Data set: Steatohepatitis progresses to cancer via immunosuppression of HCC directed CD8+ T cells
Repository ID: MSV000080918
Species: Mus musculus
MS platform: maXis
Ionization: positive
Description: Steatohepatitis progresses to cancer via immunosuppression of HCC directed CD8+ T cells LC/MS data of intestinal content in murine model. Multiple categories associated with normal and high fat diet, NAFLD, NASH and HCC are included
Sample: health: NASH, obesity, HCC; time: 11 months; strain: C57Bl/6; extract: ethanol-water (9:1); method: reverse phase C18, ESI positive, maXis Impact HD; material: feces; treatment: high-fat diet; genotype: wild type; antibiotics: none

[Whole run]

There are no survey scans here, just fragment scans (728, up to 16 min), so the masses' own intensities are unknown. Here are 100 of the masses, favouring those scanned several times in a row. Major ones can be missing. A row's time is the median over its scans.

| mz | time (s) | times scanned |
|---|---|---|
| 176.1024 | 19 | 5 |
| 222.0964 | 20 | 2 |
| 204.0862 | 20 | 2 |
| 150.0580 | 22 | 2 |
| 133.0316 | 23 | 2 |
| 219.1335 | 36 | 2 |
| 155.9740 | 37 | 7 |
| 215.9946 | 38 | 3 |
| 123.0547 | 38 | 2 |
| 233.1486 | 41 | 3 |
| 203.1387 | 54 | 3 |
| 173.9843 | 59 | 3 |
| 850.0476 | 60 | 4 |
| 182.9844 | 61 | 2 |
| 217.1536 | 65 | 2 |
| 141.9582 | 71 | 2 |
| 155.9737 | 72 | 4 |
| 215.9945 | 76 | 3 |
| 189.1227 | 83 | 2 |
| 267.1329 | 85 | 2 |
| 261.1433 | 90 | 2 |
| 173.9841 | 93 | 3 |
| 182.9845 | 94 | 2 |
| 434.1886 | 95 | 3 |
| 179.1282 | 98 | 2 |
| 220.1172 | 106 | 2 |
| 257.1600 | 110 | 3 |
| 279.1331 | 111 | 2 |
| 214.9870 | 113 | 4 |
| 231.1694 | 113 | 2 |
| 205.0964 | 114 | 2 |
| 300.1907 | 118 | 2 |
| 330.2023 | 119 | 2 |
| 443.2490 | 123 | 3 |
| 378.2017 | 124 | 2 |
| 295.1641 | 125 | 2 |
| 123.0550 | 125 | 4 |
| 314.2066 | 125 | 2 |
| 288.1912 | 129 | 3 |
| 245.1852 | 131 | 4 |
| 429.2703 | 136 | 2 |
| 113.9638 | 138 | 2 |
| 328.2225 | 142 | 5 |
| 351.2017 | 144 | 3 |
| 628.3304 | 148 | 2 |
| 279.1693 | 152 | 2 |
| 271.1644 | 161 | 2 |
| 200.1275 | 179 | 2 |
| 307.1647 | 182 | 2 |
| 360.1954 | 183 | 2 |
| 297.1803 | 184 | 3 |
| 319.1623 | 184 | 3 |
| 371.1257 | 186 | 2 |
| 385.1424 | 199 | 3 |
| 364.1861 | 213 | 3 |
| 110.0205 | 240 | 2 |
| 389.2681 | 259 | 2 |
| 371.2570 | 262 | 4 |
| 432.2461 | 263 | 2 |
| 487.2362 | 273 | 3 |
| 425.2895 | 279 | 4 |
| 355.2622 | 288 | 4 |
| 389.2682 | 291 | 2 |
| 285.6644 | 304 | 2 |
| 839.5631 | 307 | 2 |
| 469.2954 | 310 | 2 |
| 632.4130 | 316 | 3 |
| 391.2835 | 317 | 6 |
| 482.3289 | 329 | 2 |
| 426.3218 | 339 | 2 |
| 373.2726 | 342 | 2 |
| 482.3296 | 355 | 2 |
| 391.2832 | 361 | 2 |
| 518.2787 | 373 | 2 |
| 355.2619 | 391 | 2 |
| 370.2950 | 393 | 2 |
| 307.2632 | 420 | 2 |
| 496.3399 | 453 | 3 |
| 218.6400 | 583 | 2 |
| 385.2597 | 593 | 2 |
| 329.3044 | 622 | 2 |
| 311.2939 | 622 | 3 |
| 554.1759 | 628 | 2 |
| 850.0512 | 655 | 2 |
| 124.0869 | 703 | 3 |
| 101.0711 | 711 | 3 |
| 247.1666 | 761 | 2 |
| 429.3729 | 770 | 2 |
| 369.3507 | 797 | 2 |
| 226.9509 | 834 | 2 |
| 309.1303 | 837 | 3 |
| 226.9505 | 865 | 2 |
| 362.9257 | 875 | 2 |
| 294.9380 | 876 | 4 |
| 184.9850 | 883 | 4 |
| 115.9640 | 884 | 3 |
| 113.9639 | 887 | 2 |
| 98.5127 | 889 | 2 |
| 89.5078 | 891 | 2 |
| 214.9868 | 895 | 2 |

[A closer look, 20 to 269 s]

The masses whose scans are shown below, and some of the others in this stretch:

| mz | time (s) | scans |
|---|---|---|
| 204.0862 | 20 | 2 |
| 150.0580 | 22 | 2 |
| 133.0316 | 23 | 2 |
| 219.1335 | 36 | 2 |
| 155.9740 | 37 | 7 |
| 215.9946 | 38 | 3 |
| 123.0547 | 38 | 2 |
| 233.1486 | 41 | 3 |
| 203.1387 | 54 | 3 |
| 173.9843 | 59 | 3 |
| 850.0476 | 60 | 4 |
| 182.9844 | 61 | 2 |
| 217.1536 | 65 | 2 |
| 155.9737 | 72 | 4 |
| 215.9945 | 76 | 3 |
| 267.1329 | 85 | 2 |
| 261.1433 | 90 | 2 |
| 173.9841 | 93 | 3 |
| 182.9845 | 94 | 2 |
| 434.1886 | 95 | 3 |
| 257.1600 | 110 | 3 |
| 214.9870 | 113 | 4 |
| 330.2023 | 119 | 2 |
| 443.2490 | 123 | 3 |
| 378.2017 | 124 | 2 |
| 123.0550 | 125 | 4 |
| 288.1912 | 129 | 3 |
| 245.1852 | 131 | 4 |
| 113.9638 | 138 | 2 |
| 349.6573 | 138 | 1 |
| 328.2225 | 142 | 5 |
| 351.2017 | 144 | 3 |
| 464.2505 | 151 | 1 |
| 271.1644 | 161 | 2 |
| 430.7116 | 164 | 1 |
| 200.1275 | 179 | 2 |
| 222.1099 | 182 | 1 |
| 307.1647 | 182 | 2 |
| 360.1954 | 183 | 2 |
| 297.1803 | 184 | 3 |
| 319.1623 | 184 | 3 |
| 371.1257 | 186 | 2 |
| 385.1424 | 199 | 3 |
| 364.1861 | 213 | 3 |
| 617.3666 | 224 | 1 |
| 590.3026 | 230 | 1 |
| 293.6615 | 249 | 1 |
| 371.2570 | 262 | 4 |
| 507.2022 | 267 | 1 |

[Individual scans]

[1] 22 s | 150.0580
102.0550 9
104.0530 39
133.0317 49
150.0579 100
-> Methionine, CSCCC(N)C(=O)O; C5H11NO2S, [M+H]+. No standard was run. Likely class: Carboxylic acids and derivatives.
Peaks: m/z 102.0550 C4H8NO2+ loss of CH4S; m/z 104.0530 C4H10NS+ loss of CH2O2; m/z 133.0317 C5H9O2S+ loss of NH3; m/z 150.0579 precursor
Structure candidates for C5H11NO2S [M+H]+, most likely first: Methionine, CSCCC(N)C(=O)O: 0.91; other: 0.09

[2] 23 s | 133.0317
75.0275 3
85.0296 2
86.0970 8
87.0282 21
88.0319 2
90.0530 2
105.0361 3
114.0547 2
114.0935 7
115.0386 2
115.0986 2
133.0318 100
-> Comes out with scan 1, and the two masses fit one molecule, C5H11NO2S, as [M+H]+ there and [M+H-NH3]+ here. From this scan alone: Mass differences fit CO to 105.0361.

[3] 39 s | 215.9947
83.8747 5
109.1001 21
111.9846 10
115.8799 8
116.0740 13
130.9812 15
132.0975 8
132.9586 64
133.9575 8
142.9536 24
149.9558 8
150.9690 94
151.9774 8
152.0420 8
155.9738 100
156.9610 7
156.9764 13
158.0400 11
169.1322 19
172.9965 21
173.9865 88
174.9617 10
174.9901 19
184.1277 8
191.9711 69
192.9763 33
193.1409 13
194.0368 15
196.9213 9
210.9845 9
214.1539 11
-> Reads as inorganic or metal-containing ion.

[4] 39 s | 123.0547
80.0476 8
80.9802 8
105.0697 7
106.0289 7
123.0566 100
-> Ion formula probably C6H7N2O+.

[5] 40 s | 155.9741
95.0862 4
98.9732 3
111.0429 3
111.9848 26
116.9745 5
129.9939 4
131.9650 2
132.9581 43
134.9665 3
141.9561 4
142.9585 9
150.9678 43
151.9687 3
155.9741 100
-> Reads as inorganic or metal-containing ion.

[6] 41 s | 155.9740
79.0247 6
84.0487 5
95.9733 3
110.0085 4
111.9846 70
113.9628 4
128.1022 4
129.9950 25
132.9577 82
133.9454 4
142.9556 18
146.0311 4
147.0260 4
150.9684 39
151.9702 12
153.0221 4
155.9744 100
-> Reads as inorganic or metal-containing ion.

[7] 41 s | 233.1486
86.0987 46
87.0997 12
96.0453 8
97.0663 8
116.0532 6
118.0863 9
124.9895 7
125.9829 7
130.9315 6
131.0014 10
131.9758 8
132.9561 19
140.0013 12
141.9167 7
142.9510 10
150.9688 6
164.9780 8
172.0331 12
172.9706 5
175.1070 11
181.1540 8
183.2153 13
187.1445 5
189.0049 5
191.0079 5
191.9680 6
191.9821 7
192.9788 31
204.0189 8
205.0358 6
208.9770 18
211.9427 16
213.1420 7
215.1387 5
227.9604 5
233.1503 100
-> Ion formula probably C10H21N2O4+. A better scan would help confirm this. Some main peaks are unassigned, so the spectrum may be mixed.

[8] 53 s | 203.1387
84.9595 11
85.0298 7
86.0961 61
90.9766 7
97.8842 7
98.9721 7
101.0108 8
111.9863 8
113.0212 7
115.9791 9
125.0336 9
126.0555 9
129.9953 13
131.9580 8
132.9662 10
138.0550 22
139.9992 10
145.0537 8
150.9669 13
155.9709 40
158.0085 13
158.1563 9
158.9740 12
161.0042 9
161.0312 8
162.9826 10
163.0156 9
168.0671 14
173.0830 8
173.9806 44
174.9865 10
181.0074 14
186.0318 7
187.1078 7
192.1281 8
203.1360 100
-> By mass alone: 86.0961 C5H12N+.

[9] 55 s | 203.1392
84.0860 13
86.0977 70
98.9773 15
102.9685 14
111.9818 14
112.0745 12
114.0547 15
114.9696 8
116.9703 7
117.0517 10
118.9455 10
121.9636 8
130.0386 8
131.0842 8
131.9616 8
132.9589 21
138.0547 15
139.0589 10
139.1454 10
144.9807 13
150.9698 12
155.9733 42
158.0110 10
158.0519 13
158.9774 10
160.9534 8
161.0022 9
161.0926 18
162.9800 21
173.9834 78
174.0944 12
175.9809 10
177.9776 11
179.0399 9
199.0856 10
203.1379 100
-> The ion is C9H19N2O3+. A better scan would help confirm this. Some main peaks are unassigned, so the spectrum may be mixed.

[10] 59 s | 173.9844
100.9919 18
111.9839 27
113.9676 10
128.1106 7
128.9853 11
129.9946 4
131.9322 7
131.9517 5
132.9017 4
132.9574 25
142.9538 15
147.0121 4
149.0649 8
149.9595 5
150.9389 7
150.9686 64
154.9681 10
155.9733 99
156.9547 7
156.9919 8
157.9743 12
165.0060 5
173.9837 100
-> Reads as inorganic or metal-containing ion.

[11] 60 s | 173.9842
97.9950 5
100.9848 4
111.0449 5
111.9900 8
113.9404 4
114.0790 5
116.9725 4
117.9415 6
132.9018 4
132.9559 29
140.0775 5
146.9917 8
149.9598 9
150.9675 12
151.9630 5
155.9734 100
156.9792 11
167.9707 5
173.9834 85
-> Ion formula probably C3H3ClFN3NaO+. A better scan would help confirm this.
Peaks: m/z 155.9734 C3HClFN3Na+ loss of H2O; m/z 173.9834 precursor

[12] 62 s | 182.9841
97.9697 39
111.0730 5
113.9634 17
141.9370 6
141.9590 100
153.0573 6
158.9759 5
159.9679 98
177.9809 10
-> Reads as inorganic or metal-containing ion.

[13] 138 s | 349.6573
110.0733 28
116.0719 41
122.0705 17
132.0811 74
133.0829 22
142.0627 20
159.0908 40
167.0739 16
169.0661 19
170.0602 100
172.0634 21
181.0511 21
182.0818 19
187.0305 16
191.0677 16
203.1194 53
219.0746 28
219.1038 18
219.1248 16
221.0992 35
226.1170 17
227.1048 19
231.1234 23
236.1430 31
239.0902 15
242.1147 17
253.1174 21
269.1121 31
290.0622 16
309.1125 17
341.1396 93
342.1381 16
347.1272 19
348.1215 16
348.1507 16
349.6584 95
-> By mass alone: 132.0811 C9H10N+, 122.0705 C6H8N3+.

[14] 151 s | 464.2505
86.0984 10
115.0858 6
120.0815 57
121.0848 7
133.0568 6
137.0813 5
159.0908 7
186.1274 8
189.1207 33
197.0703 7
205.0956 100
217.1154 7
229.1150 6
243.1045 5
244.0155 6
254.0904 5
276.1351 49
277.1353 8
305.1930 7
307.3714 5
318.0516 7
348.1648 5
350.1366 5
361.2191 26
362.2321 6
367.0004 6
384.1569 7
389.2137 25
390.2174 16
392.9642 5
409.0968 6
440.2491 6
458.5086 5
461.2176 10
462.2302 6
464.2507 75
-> By mass alone: 159.0908 C10H11N2+, 120.0815 C8H10N+, 115.0858 C5H11N2O+.

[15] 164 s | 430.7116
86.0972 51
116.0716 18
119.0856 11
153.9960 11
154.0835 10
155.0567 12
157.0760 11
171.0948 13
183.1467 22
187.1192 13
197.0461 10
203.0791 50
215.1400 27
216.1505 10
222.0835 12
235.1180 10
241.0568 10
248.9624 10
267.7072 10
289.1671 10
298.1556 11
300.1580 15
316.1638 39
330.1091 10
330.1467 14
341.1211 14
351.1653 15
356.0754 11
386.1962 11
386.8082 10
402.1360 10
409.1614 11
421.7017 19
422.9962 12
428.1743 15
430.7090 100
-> By mass alone: 157.0760 C10H9N2+, 119.0856 C9H11+, 86.0972 C5H12N+.

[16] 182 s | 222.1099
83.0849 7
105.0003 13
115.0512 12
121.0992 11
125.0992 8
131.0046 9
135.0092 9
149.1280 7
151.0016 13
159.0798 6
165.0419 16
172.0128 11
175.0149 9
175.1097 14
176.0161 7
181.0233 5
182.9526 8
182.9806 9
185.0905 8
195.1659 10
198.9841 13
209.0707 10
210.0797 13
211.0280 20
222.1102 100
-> Ion formula probably C10H17NNaO3+. This ion alone may not settle the call.

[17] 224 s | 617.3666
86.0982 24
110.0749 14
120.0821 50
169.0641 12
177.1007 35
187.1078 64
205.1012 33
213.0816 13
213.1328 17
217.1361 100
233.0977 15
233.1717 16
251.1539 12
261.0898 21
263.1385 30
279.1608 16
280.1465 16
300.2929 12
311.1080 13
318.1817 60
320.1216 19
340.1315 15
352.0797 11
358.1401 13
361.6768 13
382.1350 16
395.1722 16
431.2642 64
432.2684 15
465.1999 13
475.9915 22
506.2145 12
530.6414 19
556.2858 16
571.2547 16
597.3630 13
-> Ion C31H49N6O7+, likely [M+H]+ of C31H48N6O7; structure open. Likely class: Polypeptides. A better scan would help confirm this.
Peaks: m/z 169.0641 C12H9O+; m/z 177.1007 C8H11N5+•; m/z 187.1078 C8H15N2O3+; m/z 205.1012 C16H13+; m/z 213.0816 C4H13N4O6+; m/z 233.0977 C6H13N6O4+; m/z 233.1717 C8H21N6O2+; m/z 251.1539 C17H19N2+; m/z 261.0898 C18H13O2+; m/z 263.1385 C14H19N2O3+; m/z 279.1608 C17H19N4+; m/z 280.1465 C19H20O2+•; m/z 318.1817 C17H24N3O3+; m/z 320.1216 C10H18N5O7+; m/z 340.1315 C20H20O5+•; m/z 358.1401 C18H20N3O5+; m/z 382.1350 C15H20N5O7+; m/z 395.1722 C23H25NO5+•; m/z 431.2642 C23H35N4O4+; m/z 556.2858 C29H40N4O7+•

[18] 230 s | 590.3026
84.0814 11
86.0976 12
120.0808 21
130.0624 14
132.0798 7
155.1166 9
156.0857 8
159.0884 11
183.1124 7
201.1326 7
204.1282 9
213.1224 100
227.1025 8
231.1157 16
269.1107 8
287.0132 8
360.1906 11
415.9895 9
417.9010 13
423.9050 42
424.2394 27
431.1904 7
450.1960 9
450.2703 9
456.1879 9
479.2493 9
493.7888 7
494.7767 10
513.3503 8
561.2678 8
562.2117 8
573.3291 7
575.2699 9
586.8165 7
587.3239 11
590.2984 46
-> By mass alone: 132.0798 C9H10N+, 120.0808 C8H10N+, 84.0814 C5H10N+.

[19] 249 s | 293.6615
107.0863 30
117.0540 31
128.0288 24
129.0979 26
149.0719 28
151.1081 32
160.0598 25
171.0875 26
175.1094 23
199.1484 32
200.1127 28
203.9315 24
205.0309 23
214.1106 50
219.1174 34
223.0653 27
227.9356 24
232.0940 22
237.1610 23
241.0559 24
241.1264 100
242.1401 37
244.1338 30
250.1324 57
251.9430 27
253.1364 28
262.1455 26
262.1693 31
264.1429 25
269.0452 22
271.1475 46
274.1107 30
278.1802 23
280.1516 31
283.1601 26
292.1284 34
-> Unassigned.

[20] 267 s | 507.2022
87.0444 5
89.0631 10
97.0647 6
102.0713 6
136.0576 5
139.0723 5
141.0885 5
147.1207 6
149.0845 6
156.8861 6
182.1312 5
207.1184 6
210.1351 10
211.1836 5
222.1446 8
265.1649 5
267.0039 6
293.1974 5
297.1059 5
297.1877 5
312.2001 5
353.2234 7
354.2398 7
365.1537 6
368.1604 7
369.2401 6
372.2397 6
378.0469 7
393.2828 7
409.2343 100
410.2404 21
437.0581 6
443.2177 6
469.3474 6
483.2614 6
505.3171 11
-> Ion formula probably C24H36NaO8S+. A better scan would help confirm this.
Peaks: m/z 87.0444 C4H7O2+; m/z 97.0647 C6H9O+; m/z 139.0723 C6H12NaO2+; m/z 141.0885 C6H14NaO2+; m/z 147.1207 C8H19S+; m/z 207.1184 C11H20NaS+; m/z 265.1649 C12H25O6+; m/z 293.1974 C14H29O6+; m/z 297.1877 C17H29O2S+; m/z 369.2401 C22H34NaO3+; m/z 409.2343 C24H34NaO4+ loss of H2O4S

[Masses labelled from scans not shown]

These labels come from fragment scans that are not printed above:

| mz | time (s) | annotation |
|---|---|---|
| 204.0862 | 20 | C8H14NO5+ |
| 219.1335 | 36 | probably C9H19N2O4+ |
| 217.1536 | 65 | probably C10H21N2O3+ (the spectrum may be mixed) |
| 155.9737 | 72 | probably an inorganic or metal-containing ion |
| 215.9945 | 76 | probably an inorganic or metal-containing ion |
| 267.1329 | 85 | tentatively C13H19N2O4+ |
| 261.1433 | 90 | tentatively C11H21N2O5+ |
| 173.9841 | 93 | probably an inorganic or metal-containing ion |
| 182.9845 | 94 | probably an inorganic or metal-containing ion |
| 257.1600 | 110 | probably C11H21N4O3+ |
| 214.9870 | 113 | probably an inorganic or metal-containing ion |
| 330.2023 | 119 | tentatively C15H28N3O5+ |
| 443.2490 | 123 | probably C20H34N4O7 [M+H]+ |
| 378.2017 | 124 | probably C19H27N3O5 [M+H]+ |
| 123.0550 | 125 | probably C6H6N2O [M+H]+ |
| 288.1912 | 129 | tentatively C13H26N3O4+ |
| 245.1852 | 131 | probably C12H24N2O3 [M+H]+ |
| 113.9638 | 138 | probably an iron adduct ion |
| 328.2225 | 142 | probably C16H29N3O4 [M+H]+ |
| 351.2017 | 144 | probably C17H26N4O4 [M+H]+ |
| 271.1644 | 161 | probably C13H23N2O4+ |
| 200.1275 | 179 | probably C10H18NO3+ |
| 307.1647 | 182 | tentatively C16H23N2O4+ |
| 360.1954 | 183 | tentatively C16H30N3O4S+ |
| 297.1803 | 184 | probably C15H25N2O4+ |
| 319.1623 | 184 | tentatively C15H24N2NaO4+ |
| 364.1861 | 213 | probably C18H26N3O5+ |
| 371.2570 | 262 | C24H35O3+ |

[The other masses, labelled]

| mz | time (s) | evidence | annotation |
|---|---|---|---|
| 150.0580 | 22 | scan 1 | Methionine, C5H11NO2S [M+H]+ |
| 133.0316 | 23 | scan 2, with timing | probably [M+H-NH3]+ of the molecule that gives 150.0580 (Methionine) |
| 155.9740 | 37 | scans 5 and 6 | probably an inorganic or metal-containing ion |
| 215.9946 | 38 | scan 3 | probably an inorganic or metal-containing ion |
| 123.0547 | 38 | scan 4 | tentatively C6H7N2O+ |
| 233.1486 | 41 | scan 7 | tentatively C10H21N2O4+ (the spectrum may be mixed) |
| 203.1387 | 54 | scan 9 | probably C9H19N2O3+ (the spectrum may be mixed) |
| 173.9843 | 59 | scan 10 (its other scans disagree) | probably an inorganic or metal-containing ion |
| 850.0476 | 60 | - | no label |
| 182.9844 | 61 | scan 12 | probably an inorganic or metal-containing ion |
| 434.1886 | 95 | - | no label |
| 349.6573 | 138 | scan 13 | no label |
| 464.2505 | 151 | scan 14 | no label |
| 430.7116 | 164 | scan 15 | no label |
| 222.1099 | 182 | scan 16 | tentatively C10H17NNaO3+ |
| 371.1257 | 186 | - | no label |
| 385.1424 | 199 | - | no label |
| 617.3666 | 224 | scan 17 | probably C31H48N6O7 [M+H]+ |
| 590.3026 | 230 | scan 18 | no label |
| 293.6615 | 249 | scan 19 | no label |
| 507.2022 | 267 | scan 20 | tentatively C24H36NaO8S+ |

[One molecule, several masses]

- At 22 s, 2 masses probably come from one molecule, Methionine (C5H11NO2S): 150.0580 [M+H]+ and 133.0316 [M+H-NH3]+.